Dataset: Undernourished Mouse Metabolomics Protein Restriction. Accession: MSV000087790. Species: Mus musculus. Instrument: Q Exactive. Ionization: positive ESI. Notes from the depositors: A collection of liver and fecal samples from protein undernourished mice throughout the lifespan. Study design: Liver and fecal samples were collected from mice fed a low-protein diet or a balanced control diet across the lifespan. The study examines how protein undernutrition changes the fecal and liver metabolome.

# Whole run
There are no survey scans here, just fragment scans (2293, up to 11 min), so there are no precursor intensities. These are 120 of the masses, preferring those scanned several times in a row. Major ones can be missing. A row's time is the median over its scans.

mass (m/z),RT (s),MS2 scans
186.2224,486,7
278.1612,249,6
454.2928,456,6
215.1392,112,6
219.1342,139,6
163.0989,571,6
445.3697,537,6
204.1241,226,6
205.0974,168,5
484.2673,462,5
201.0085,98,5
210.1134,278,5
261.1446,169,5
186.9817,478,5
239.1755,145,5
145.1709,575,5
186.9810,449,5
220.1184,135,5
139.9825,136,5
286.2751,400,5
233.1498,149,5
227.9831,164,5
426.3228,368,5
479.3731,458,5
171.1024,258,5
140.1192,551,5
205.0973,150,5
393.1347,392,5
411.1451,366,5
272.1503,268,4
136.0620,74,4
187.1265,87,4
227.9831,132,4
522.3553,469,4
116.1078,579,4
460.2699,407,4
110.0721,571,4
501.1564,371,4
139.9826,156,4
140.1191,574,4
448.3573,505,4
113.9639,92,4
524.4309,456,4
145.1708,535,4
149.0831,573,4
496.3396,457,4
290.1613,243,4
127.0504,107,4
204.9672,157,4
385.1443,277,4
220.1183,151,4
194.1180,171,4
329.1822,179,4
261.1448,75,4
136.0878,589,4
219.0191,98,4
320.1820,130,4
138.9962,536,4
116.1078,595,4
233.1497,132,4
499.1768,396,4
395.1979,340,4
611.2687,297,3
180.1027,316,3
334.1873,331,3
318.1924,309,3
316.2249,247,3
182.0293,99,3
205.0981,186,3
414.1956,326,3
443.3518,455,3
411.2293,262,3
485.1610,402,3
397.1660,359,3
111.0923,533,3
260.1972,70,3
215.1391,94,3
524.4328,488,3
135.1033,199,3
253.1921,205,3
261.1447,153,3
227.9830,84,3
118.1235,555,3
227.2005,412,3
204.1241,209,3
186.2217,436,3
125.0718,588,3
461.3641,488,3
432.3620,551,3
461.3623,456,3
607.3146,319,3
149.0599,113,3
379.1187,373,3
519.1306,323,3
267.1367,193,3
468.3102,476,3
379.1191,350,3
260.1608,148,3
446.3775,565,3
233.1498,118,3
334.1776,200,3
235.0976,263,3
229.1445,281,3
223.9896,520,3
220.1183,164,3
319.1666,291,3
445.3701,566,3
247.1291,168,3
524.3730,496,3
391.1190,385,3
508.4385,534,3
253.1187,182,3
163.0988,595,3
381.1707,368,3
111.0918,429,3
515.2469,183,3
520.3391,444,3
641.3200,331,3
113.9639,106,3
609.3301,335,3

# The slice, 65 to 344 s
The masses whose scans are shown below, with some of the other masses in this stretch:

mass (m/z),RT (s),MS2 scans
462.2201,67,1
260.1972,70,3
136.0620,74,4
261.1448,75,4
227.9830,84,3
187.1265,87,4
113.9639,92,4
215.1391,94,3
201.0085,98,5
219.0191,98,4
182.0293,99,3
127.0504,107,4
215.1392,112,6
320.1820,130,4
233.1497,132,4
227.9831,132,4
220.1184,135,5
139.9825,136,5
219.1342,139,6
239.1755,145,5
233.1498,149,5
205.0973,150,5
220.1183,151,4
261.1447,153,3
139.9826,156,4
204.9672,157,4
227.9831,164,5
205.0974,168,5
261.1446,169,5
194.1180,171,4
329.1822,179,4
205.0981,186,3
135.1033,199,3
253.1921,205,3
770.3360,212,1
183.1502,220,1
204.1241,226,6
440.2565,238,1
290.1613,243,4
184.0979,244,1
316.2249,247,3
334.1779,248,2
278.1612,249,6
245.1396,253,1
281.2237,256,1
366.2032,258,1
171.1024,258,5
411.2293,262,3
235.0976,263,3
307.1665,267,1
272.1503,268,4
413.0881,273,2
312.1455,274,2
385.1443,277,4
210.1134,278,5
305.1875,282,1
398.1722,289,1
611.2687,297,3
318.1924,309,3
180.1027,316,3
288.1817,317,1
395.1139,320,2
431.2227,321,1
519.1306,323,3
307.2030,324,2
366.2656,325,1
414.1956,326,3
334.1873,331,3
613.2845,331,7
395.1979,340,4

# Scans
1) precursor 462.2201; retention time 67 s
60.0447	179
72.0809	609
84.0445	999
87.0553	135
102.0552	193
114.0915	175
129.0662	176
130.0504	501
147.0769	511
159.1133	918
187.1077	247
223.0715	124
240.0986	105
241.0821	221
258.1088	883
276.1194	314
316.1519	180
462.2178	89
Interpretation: C18H32N5O9+; most likely C18H31N5O9 as [M+H]+. No structure assigned.
Peak assignments:
462.2178: C18H32N5O9+ precursor
316.1519: C13H22N3O6+ (loss of C5H10N2O3)
276.1194: C10H18N3O6+ (loss of C8H14N2O3)
258.1088: C10H16N3O5+
241.0821: C10H13N2O5+
240.0986: C10H14N3O4+
223.0715: C10H11N2O4+
187.1077: C8H15N2O3+
159.1133: C7H15N2O2+
147.0769: C5H11N2O3+
130.0504: C5H8NO3+
129.0662: C5H9N2O2+
114.0915: C6H12NO+
102.0552: C4H8NO2+
87.0553: C3H7N2O+
84.0445: C4H6NO+
72.0809: C4H10N+
60.0447: C2H6NO+
Candidates for C18H31N5O9 [M+H]+, with the chance of each:
CC(C)C(NC(=O)C(N)CO)C(=O)NC(CCC(=O)O)C(=O)NC(CCC(N)=O)C(=O)O (in silico) 0.13
something else 0.87

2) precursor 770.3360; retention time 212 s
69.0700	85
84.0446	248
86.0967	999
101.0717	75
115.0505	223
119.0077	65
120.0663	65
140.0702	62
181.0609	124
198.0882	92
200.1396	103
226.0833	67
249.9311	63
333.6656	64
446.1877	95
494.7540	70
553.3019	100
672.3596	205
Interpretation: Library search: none. No formula scored well. Neutral losses: H3PO4 to 672.3596. Fragments with one fitting formula: 101.0717 C4H9N2O+, 86.0967 C5H12N+, 84.0446 C4H6NO+, 69.0700 C5H9+. Often a marker: 86.0967 (leucine or isoleucine immonium), 84.0446 (glutamate or glutamine fragment); isomers are possible.

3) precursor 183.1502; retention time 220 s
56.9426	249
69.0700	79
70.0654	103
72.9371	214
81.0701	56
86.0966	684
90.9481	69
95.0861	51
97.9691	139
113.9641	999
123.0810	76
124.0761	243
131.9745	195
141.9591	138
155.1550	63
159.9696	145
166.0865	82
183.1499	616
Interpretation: Tentative composition C10H19N2O+. Possibly formed in the source. Some main peaks are unassigned, so the spectrum may be mixed.

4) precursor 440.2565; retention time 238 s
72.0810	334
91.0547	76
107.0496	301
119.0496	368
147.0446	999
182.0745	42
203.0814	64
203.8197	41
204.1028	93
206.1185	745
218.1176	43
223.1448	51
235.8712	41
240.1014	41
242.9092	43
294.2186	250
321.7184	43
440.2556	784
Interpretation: C25H34N3O4+; most likely C25H33N3O4 as [M+H]+. No structure assigned.
Peak assignments:
440.2556: C25H34N3O4+ precursor
294.2186: C16H28N3O2+ (loss of C9H6O2)
240.1014: C15H14NO2+
223.1448: C12H19N2O2+
218.1176: C13H16NO2+
206.1185: C12H16NO2+
204.1028: C12H14NO2+
203.0814: C11H11N2O2+
147.0446: C9H7O2+
119.0496: C8H7O+
107.0496: C7H7O+
91.0547: C7H7+
72.0810: C4H10N+
Candidates for C25H33N3O4 [M+H]+, with the chance of each:
O=C(C=Cc1ccc(O)cc1)NCCCCNCCCNC(=O)CCc1ccc(O)cc1 (in silico) 0.14
something else 0.86

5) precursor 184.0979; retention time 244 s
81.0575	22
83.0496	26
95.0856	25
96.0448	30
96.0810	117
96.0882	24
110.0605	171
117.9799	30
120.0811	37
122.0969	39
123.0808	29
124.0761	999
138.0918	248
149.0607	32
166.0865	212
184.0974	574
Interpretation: C9H14NO3+; most likely C9H13NO3 as [M+H]+. No structure assigned.
Peak assignments:
184.0974: C9H14NO3+ precursor
166.0865: C9H12NO2+ (loss of H2O)
138.0918: C8H12NO+ (loss of CH2O2)
124.0761: C7H10NO+ (loss of C2H4O2)
110.0605: C6H8NO+ (loss of C3H6O2)
96.0810: C6H10N+ (loss of C3H4O3)
Candidates for C9H13NO3 [M+H]+, with the chance of each:
CC1(C)OC(=O)C2C(=O)NCCC21 0.07
O=C(O)CC12CCCN1C(=O)CC2 (in silico) 0.04
something else 0.89

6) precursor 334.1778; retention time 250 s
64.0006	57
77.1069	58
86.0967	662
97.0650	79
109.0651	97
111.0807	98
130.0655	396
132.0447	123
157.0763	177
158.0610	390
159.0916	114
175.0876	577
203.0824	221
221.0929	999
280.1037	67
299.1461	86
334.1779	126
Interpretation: C17H24N3O4+; most likely C17H23N3O4 as [M+H]+. No structure assigned.
Peak assignments:
334.1779: C17H24N3O4+ precursor
221.0929: C11H13N2O3+ (loss of C6H11NO)
203.0824: C11H11N2O2+ (loss of C6H13NO2)
175.0876: C10H11N2O+ (loss of C7H13NO3)
159.0916: C10H11N2+ (loss of C7H13NO4)
158.0610: C10H8NO+ (loss of C7H16N2O3)
157.0763: C10H9N2+ (loss of C7H15NO4)
132.0447: C8H6NO+
130.0655: C9H8N+
111.0807: C7H11O+
109.0651: C7H9O+
97.0650: C6H9O+
86.0967: C5H12N+
Candidates for C17H23N3O4 [M+H]+, with the chance of each:
CC(C)CC(N)C(=O)NC(CC1C(=O)Nc2ccccc21)C(=O)O (in silico) 0.11
something else 0.89

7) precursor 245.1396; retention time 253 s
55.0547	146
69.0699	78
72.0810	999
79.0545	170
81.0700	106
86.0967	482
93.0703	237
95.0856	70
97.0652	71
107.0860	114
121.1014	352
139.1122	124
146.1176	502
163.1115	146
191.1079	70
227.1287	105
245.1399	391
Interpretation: Best formula C13H16N4O as [M+H]+; not identified further.
Peak assignments:
245.1399: C13H17N4O+ precursor
227.1287: C13H15N4+ (loss of H2O)
163.1115: C11H15O+ (loss of C2H2N4)
139.1122: C9H15O+ (loss of C4H2N4)
121.1014: C9H13+ (loss of C4H4N4O)
107.0860: C8H11+ (loss of C5H6N4O)
97.0652: C6H9O+ (loss of C7H8N4)
95.0856: C7H11+ (loss of C6H6N4O)
93.0703: C7H9+ (loss of C6H8N4O)
86.0967: C5H12N+ (loss of C8H5N3O)
81.0700: C6H9+ (loss of C7H8N4O)
79.0545: C6H7+ (loss of C7H10N4O)
72.0810: C4H10N+ (loss of C9H7N3O)
69.0699: C5H9+ (loss of C8H8N4O)
55.0547: C4H7+ (loss of C9H10N4O)

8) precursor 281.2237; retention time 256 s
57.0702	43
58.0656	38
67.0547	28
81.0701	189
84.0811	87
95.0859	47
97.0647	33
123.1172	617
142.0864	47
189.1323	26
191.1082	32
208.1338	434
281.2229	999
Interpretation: C16H29N2O2+; most likely C16H28N2O2 as [M+H]+. No structure assigned.
Peak assignments:
281.2229: C16H29N2O2+ precursor
208.1338: C12H18NO2+ (loss of C4H11N)
142.0864: C7H12NO2+ (loss of C9H17N)
123.1172: C9H15+ (loss of C7H14N2O2)
97.0647: C6H9O+ (loss of C10H20N2O)
95.0859: C7H11+ (loss of C9H18N2O2)
84.0811: C5H10N+ (loss of C11H19NO2)
81.0701: C6H9+
67.0547: C5H7+
58.0656: C3H8N+
57.0702: C4H9+
Candidates for C16H28N2O2 [M+H]+, with the chance of each:
CC(C)C1CC(=O)N(C2CC(C)(C)NC(C)(C)C2)C1=O 0.23
CCCC1CC(=O)N(C2CC(C)(C)NC(C)(C)C2)C1=O 0.08
something else 0.69

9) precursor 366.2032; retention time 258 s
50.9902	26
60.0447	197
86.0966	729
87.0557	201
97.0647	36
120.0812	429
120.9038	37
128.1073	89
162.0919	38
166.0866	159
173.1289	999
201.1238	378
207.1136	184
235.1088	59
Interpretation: C18H28N3O5+; most likely C18H27N3O5 as [M+H]+. No structure assigned.
Peak assignments:
235.1088: C12H15N2O3+ (loss of C6H13NO2)
207.1136: C11H15N2O2+ (loss of C7H13NO3)
201.1238: C9H17N2O3+ (loss of C9H11NO2)
173.1289: C8H17N2O2+ (loss of C10H11NO3)
166.0866: C9H12NO2+
128.1073: C7H14NO+
120.0812: C8H10N+
87.0557: C3H7N2O+
86.0966: C5H12N+
60.0447: C2H6NO+
Candidates for C18H27N3O5 [M+H]+, with the chance of each:
Ile-Ser-Phe, CCC(C)C(N)C(=O)NC(CO)C(=O)NC(Cc1ccccc1)C(=O)O 0.50
Leu-Ser-Phe, CC(C)CC(N)C(=O)NC(CO)C(=O)NC(Cc1ccccc1)C(=O)O 0.12
something else 0.38

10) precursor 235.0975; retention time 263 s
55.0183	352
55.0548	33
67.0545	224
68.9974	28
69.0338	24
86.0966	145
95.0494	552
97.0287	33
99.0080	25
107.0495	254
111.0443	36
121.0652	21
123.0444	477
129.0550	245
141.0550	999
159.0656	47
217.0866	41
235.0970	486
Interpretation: Level 4: C13H15O4+.
Peak assignments:
235.0970: C13H15O4+ precursor
217.0866: C13H13O3+ (loss of H2O)
159.0656: C7H11O4+ (loss of C6H4)
141.0550: C7H9O3+ (loss of C6H6O)
129.0550: C6H9O3+ (loss of C7H6O)
123.0444: C7H7O2+ (loss of C6H8O2)
107.0495: C7H7O+ (loss of C6H8O3)
95.0494: C6H7O+ (loss of C7H8O3)
67.0545: C5H7+ (loss of C8H8O4)
55.0183: C3H3O+ (loss of C10H12O3)

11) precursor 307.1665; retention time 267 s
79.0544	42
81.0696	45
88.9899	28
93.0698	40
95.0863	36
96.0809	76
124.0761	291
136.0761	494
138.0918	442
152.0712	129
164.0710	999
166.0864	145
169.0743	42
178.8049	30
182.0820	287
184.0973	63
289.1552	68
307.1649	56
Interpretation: The ion is C16H23N2O4+.
Peak assignments:
307.1649: C16H23N2O4+ precursor
289.1552: C16H21N2O3+ (loss of H2O)
184.0973: C9H14NO3+ (loss of C7H9NO)
182.0820: C9H12NO3+ (loss of C7H11NO)
166.0864: C9H12NO2+ (loss of C7H11NO2)
164.0710: C9H10NO2+ (loss of C7H13NO2)
152.0712: C8H10NO2+ (loss of C8H13NO2)
138.0918: C8H12NO+ (loss of C8H11NO3)
136.0761: C8H10NO+ (loss of C8H13NO3)
124.0761: C7H10NO+ (loss of C9H13NO3)
96.0809: C6H10N+
81.0696: C6H9+
79.0544: C6H7+

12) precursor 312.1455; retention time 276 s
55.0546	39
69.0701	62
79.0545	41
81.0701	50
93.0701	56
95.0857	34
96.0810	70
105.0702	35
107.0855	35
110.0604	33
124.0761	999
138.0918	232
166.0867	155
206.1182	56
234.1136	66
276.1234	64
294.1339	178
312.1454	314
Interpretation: The ion is C15H22NO6+.
Peak assignments:
312.1454: C15H22NO6+ precursor
294.1339: C15H20NO5+ (loss of H2O)
276.1234: C15H18NO4+ (loss of 2 H2O)
234.1136: C13H16NO3+ (loss of C2H6O3)
206.1182: C12H16NO2+ (loss of C3H6O4)
166.0867: C9H12NO2+ (loss of C6H10O4)
138.0918: C8H12NO+ (loss of C7H10O5)
124.0761: C7H10NO+ (loss of C8H12O5)
96.0810: C6H10N+
93.0701: C7H9+
81.0701: C6H9+
79.0545: C6H7+
69.0701: C5H9+

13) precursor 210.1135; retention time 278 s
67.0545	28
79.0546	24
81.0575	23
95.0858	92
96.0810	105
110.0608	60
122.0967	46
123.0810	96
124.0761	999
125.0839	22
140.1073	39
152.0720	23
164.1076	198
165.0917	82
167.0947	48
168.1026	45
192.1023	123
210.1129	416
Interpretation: C11H16NO3+; most likely C11H15NO3 as [M+H]+. No structure assigned.
Peak assignments:
210.1129: C11H16NO3+ precursor
192.1023: C11H14NO2+ (loss of H2O)
168.1026: C9H14NO2+ (loss of C2H2O)
165.0917: C10H13O2+ (loss of CH3NO)
164.1076: C10H14NO+ (loss of CH2O2)
124.0761: C7H10NO+ (loss of C4H6O2)
123.0810: C8H11O+ (loss of C3H5NO2)
122.0967: C8H12N+ (loss of C3H4O3)
110.0608: C6H8NO+ (loss of C5H8O2)
96.0810: C6H10N+ (loss of C5H6O3)
95.0858: C7H11+ (loss of C4H5NO3)

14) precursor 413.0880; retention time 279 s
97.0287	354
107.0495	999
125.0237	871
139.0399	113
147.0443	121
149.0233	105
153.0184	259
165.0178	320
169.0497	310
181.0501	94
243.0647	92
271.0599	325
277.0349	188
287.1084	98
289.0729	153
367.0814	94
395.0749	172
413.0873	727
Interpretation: C21H17O9+; most likely C21H16O9 as [M+H]+. No structure assigned.
Peak assignments:
413.0873: C21H17O9+ precursor
395.0749: C21H15O8+ (loss of H2O)
367.0814: C20H15O7+ (loss of CH2O2)
289.0729: C15H13O6+ (loss of C6H4O3)
277.0349: C13H9O7+ (loss of C8H8O2)
271.0599: C15H11O5+ (loss of C6H6O4)
243.0647: C14H11O4+ (loss of C7H6O5)
181.0501: C9H9O4+
169.0497: C8H9O4+
165.0178: C8H5O4+
153.0184: C7H5O4+
149.0233: C8H5O3+
147.0443: C9H7O2+
139.0399: C7H7O3+
125.0237: C6H5O3+
107.0495: C7H7O+
97.0287: C5H5O2+

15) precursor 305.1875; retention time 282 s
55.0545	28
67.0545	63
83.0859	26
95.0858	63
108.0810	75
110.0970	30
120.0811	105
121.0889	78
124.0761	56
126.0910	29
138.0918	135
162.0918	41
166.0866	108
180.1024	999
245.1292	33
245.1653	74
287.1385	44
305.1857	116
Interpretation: The ion is C17H25N2O3+.
Peak assignments:
305.1857: C17H25N2O3+ precursor
245.1653: C15H21N2O+ (loss of C2H4O2)
180.1024: C10H14NO2+ (loss of C7H11NO)
166.0866: C9H12NO2+ (loss of C8H13NO)
162.0918: C10H12NO+ (loss of C7H13NO2)
138.0918: C8H12NO+ (loss of C9H13NO2)
124.0761: C7H10NO+ (loss of C10H15NO2)
120.0811: C8H10N+ (loss of C9H15NO3)
108.0810: C7H10N+ (loss of C10H15NO3)
95.0858: C7H11+
67.0545: C5H7+

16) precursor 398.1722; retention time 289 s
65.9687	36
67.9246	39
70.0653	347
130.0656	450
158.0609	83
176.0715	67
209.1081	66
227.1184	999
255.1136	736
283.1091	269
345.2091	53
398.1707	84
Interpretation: C21H24N3O5+; most likely C21H23N3O5 as [M+H]+. No structure assigned.
Peak assignments:
398.1707: C21H24N3O5+ precursor
283.1091: C16H15N2O3+ (loss of C5H9NO2)
255.1136: C15H15N2O2+ (loss of C6H9NO3)
227.1184: C14H15N2O+ (loss of C7H9NO4)
209.1081: C14H13N2+ (loss of C7H11NO5)
176.0715: C10H10NO2+
158.0609: C10H8NO+
130.0656: C9H8N+
70.0653: C4H8N+

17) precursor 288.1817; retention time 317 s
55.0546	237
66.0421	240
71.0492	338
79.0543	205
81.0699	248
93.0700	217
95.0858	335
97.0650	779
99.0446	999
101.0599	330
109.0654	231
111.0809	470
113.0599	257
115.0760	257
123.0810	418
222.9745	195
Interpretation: C14H26NO5+; most likely C14H22O5 as [M+NH4]+. No structure assigned.
Peak assignments:
123.0810: C8H11O+ (loss of C6H15NO4)
115.0760: C6H11O2+ (loss of C8H15NO3)
113.0599: C6H9O2+ (loss of C8H17NO3)
111.0809: C7H11O+ (loss of C7H15NO4)
109.0654: C7H9O+ (loss of C7H17NO4)
101.0599: C5H9O2+ (loss of C9H17NO3)
99.0446: C5H7O2+ (loss of C9H19NO3)
97.0650: C6H9O+ (loss of C8H17NO4)
95.0858: C7H11+ (loss of C7H15NO5)
93.0700: C7H9+ (loss of C7H17NO5)
81.0699: C6H9+
79.0543: C6H7+
71.0492: C4H7O+
55.0546: C4H7+

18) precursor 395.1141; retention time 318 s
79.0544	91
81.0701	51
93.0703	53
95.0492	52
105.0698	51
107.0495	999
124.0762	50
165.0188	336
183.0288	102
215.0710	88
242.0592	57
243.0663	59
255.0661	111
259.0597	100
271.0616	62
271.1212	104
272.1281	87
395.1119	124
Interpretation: C22H19O7+; most likely C22H18O7 as [M+H]+. No structure assigned.
Peak assignments:
395.1119: C22H19O7+ precursor
271.0616: C15H11O5+ (loss of C7H8O2)
259.0597: C14H11O5+ (loss of C8H8O2)
255.0661: C15H11O4+ (loss of C7H8O3)
243.0663: C14H11O4+ (loss of C8H8O3)
215.0710: C13H11O3+ (loss of C9H8O4)
183.0288: C8H7O5+
165.0188: C8H5O4+
107.0495: C7H7O+
105.0698: C8H9+
95.0492: C6H7O+
93.0703: C7H9+
81.0701: C6H9+
79.0544: C6H7+
Candidates for C22H18O7 [M+H]+, with the chance of each:
O=C1c2c(O)cc(O)c(Cc3cccc(O)c3)c2OC(c2ccc(O)cc2)C1O 0.28
something else 0.72

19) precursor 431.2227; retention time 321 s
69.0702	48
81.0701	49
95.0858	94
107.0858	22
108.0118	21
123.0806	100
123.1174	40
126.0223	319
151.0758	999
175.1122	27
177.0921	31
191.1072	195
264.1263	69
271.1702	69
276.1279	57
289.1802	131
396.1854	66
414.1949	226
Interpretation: C20H35N2O6S+; most likely C20H31NO6S as [M+NH4]+. No structure assigned.
Peak assignments:
414.1949: C20H32NO6S+ (loss of NH3)
396.1854: C20H30NO5S+ (loss of H2O + NH3)
289.1802: C18H25O3+
276.1279: C12H22NO4S+ (loss of C8H13NO2)
271.1702: C18H23O2+
264.1263: C11H22NO4S+ (loss of C9H13NO2)
191.1072: C12H15O2+
151.0758: C9H11O2+
126.0223: C2H8NO3S+
123.1174: C9H15+
123.0806: C8H11O+
95.0858: C7H11+
81.0701: C6H9+
69.0702: C5H9+
Candidates for C20H31NO6S [M+NH4]+, with the chance of each:
Cc1c(O)cc2c(c1C)OC(C)(CCCC(C)C(=O)NCCS(=O)(=O)O)CC2 (in silico) 0.13
something else 0.87

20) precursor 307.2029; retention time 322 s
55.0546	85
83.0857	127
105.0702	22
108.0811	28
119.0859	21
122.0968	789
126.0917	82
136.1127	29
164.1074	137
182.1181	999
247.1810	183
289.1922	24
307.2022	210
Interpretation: Tentative composition C17H27N2O3+.
Peak assignments:
307.2022: C17H27N2O3+ precursor
247.1810: C15H23N2O+ (loss of C2H4O2)
182.1181: C10H16NO2+ (loss of C7H11NO)
164.1074: C10H14NO+ (loss of C7H13NO2)
126.0917: C7H12NO+ (loss of C10H15NO2)
122.0968: C8H12N+ (loss of C9H15NO3)
83.0857: C6H11+
55.0546: C4H7+

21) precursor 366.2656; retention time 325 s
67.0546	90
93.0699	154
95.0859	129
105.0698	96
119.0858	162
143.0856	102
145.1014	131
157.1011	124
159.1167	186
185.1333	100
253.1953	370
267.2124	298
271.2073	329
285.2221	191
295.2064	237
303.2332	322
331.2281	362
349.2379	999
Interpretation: C21H36NO4+; most likely C21H32O4 as [M+NH4]+. No structure assigned.
Peak assignments:
349.2379: C21H33O4+ (loss of NH3)
331.2281: C21H31O3+ (loss of H2O + NH3)
303.2332: C20H31O2+ (loss of CH5NO2)
295.2064: C21H27O+
285.2221: C20H29O+
271.2073: C19H27O+
267.2124: C20H27+
253.1953: C19H25+
185.1333: C14H17+
159.1167: C12H15+
157.1011: C12H13+
145.1014: C11H13+
143.0856: C11H11+
119.0858: C9H11+
105.0698: C8H9+
95.0859: C7H11+
93.0699: C7H9+
67.0546: C5H7+
Candidates for C21H32O4 [M+NH4]+, with the chance of each:
CC(=O)C1(O)CCC2C3CCC4CC(O)CCC4(C)C3C(=O)CC21C 0.44
CC12CCC(=O)CC1CCC1C2CCC2(C)C1CCC2(O)CC(=O)O 0.06
CC12CC(=O)C3C(CCC4CC(O)CCC43C)C1CCC2CC(=O)O 0.05
CC(=O)C1(O)CCC2C3CCC4(C)CC(O)CCC4(C)C3C(=O)CC21 0.04
CC12CCC3C(CCC4CC(O)CCC43C)C1C(CC(=O)O)CC2=O 0.03
something else 0.38

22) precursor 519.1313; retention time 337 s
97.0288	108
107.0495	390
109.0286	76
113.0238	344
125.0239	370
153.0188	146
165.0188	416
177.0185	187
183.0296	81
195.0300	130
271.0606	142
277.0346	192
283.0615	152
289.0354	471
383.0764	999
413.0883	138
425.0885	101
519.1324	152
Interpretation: C28H23O10+; most likely C28H22O10 as [M+H]+. No structure assigned.
Peak assignments:
519.1324: C28H23O10+ precursor
425.0885: C22H17O9+ (loss of C6H6O)
413.0883: C21H17O9+ (loss of C7H6O)
383.0764: C20H15O8+ (loss of C8H8O2)
289.0354: C14H9O7+
283.0615: C16H11O5+
277.0346: C13H9O7+
271.0606: C15H11O5+
195.0300: C9H7O5+
183.0296: C8H7O5+
177.0185: C9H5O4+
165.0188: C8H5O4+
153.0188: C7H5O4+
125.0239: C6H5O3+
113.0238: C5H5O3+
109.0286: C6H5O2+
107.0495: C7H7O+
97.0288: C5H5O2+

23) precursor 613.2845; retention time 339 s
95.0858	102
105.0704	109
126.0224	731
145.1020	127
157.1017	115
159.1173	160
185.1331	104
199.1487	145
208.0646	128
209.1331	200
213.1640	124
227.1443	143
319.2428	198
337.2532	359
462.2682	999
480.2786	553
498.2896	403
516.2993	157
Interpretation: Tentatively 3-Sulfocholyltaurine, CC(CCC(=O)NCCS(=O)(=O)O)C1CCC2C3C(O)CC4CC(OS(=O)(=O)O)CCC4(C)C3CC(O)C12C or a related isomer (C26H45NO10S2, [M+NH4]+).
Peak assignments:
516.2993: C26H46NO7S+ (loss of H3NO3S)
498.2896: C23H48NO6S2+ (loss of C3HNO4)
227.1443: C16H19O+
213.1640: C16H21+
208.0646: C7H14NO4S+
199.1487: C15H19+
185.1331: C14H17+
159.1173: C12H15+
157.1017: C12H13+
145.1020: C11H13+
126.0224: C2H8NO3S+
105.0704: C8H9+
95.0858: C7H11+
Candidates for C26H45NO10S2 [M+NH4]+, with the chance of each:
3-Sulfocholyltaurine, CC(CCC(=O)NCCS(=O)(=O)O)C1CCC2C3C(O)CC4CC(OS(=O)(=O)O)CCC4(C)C3CC(O)C12C 0.26
CC(CCC(=O)NCCS(=O)(=O)O)C1CCC2C3C(OS(=O)(=O)O)CC4CC(O)CCC4(C)C3CC(O)C12C 0.16
something else 0.58

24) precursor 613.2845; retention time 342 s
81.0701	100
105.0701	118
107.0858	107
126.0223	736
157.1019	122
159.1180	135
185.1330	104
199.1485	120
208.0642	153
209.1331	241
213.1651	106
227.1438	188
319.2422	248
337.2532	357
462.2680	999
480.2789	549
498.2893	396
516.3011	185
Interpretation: Tentatively 3-Sulfocholyltaurine, CC(CCC(=O)NCCS(=O)(=O)O)C1CCC2C3C(O)CC4CC(OS(=O)(=O)O)CCC4(C)C3CC(O)C12C or a related isomer (C26H45NO10S2, [M+NH4]+).
Peak assignments:
516.3011: C26H46NO7S+ (loss of H3NO3S)
498.2893: C23H48NO6S2+ (loss of C3HNO4)
227.1438: C16H19O+
213.1651: C16H21+
208.0642: C7H14NO4S+
199.1485: C15H19+
185.1330: C14H17+
159.1180: C12H15+
157.1019: C12H13+
126.0223: C2H8NO3S+
107.0858: C8H11+
105.0701: C8H9+
81.0701: C6H9+
Candidates for C26H45NO10S2 [M+NH4]+, with the chance of each:
3-Sulfocholyltaurine, CC(CCC(=O)NCCS(=O)(=O)O)C1CCC2C3C(O)CC4CC(OS(=O)(=O)O)CCC4(C)C3CC(O)C12C 0.26
CC(CCC(=O)NCCS(=O)(=O)O)C1CCC2C3C(OS(=O)(=O)O)CC4CC(O)CCC4(C)C3CC(O)C12C 0.16
something else 0.58

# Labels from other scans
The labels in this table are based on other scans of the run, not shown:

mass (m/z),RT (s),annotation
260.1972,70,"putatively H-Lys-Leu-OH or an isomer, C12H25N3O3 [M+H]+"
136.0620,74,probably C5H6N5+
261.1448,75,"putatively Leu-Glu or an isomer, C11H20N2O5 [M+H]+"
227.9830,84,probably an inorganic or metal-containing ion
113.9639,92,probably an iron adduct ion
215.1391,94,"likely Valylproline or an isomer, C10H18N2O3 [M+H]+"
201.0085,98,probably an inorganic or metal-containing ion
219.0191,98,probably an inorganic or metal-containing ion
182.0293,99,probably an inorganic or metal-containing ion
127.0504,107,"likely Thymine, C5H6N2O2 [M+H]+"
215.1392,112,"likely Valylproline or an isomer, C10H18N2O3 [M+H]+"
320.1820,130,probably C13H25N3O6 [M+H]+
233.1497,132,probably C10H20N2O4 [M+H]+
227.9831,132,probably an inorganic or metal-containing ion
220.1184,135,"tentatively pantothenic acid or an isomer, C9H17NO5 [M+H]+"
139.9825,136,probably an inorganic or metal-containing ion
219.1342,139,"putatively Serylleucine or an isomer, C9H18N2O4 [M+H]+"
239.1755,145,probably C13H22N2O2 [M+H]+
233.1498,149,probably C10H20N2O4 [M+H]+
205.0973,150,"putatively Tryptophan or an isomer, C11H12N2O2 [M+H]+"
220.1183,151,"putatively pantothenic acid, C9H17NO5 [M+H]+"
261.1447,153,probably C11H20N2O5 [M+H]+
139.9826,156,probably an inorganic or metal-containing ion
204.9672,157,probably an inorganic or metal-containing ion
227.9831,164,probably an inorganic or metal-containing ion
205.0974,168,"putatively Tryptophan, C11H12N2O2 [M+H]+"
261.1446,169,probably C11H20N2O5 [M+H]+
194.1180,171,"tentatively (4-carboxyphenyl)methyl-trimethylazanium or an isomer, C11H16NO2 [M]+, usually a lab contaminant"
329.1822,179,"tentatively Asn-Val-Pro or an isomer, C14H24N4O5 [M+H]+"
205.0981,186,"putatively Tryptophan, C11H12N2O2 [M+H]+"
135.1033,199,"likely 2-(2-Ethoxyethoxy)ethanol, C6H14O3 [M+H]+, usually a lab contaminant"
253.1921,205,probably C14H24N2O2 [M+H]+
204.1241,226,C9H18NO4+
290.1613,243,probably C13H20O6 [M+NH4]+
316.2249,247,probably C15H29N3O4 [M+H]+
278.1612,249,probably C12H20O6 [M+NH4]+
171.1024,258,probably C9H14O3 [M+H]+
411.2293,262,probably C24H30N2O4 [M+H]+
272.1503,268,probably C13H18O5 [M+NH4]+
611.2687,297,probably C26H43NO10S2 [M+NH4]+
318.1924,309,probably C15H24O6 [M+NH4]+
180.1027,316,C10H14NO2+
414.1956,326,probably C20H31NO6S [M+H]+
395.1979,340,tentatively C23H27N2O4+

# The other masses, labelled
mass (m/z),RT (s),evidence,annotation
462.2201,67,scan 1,probably C18H31N5O9 [M+H]+
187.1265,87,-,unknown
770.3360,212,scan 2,unknown
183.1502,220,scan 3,tentatively C10H19N2O+ (the spectrum may be mixed)
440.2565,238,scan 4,probably C25H33N3O4 [M+H]+
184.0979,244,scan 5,probably C9H13NO3 [M+H]+
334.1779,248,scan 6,probably C17H23N3O4 [M+H]+
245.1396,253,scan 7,probably C13H16N4O [M+H]+
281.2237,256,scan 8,probably C16H28N2O2 [M+H]+
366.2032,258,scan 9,probably C18H27N3O5 [M+H]+
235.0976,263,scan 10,C13H15O4+
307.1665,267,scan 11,C16H23N2O4+
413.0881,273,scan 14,probably C21H16O9 [M+H]+
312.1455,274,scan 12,C15H22NO6+
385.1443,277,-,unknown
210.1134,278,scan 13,probably C11H15NO3 [M+H]+
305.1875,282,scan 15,C17H25N2O3+
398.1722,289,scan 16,probably C21H23N3O5 [M+H]+
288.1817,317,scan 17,probably C14H22O5 [M+NH4]+
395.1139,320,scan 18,probably C22H18O7 [M+H]+
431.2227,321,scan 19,probably C20H31NO6S [M+NH4]+
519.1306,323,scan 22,probably C28H22O10 [M+H]+
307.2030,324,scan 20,tentatively C17H27N2O3+
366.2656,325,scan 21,probably C21H32O4 [M+NH4]+
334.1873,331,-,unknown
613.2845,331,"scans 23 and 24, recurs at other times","tentatively 3-Sulfocholyltaurine or an isomer, C26H45NO10S2 [M+NH4]+ (perhaps background, or a peak's tail)"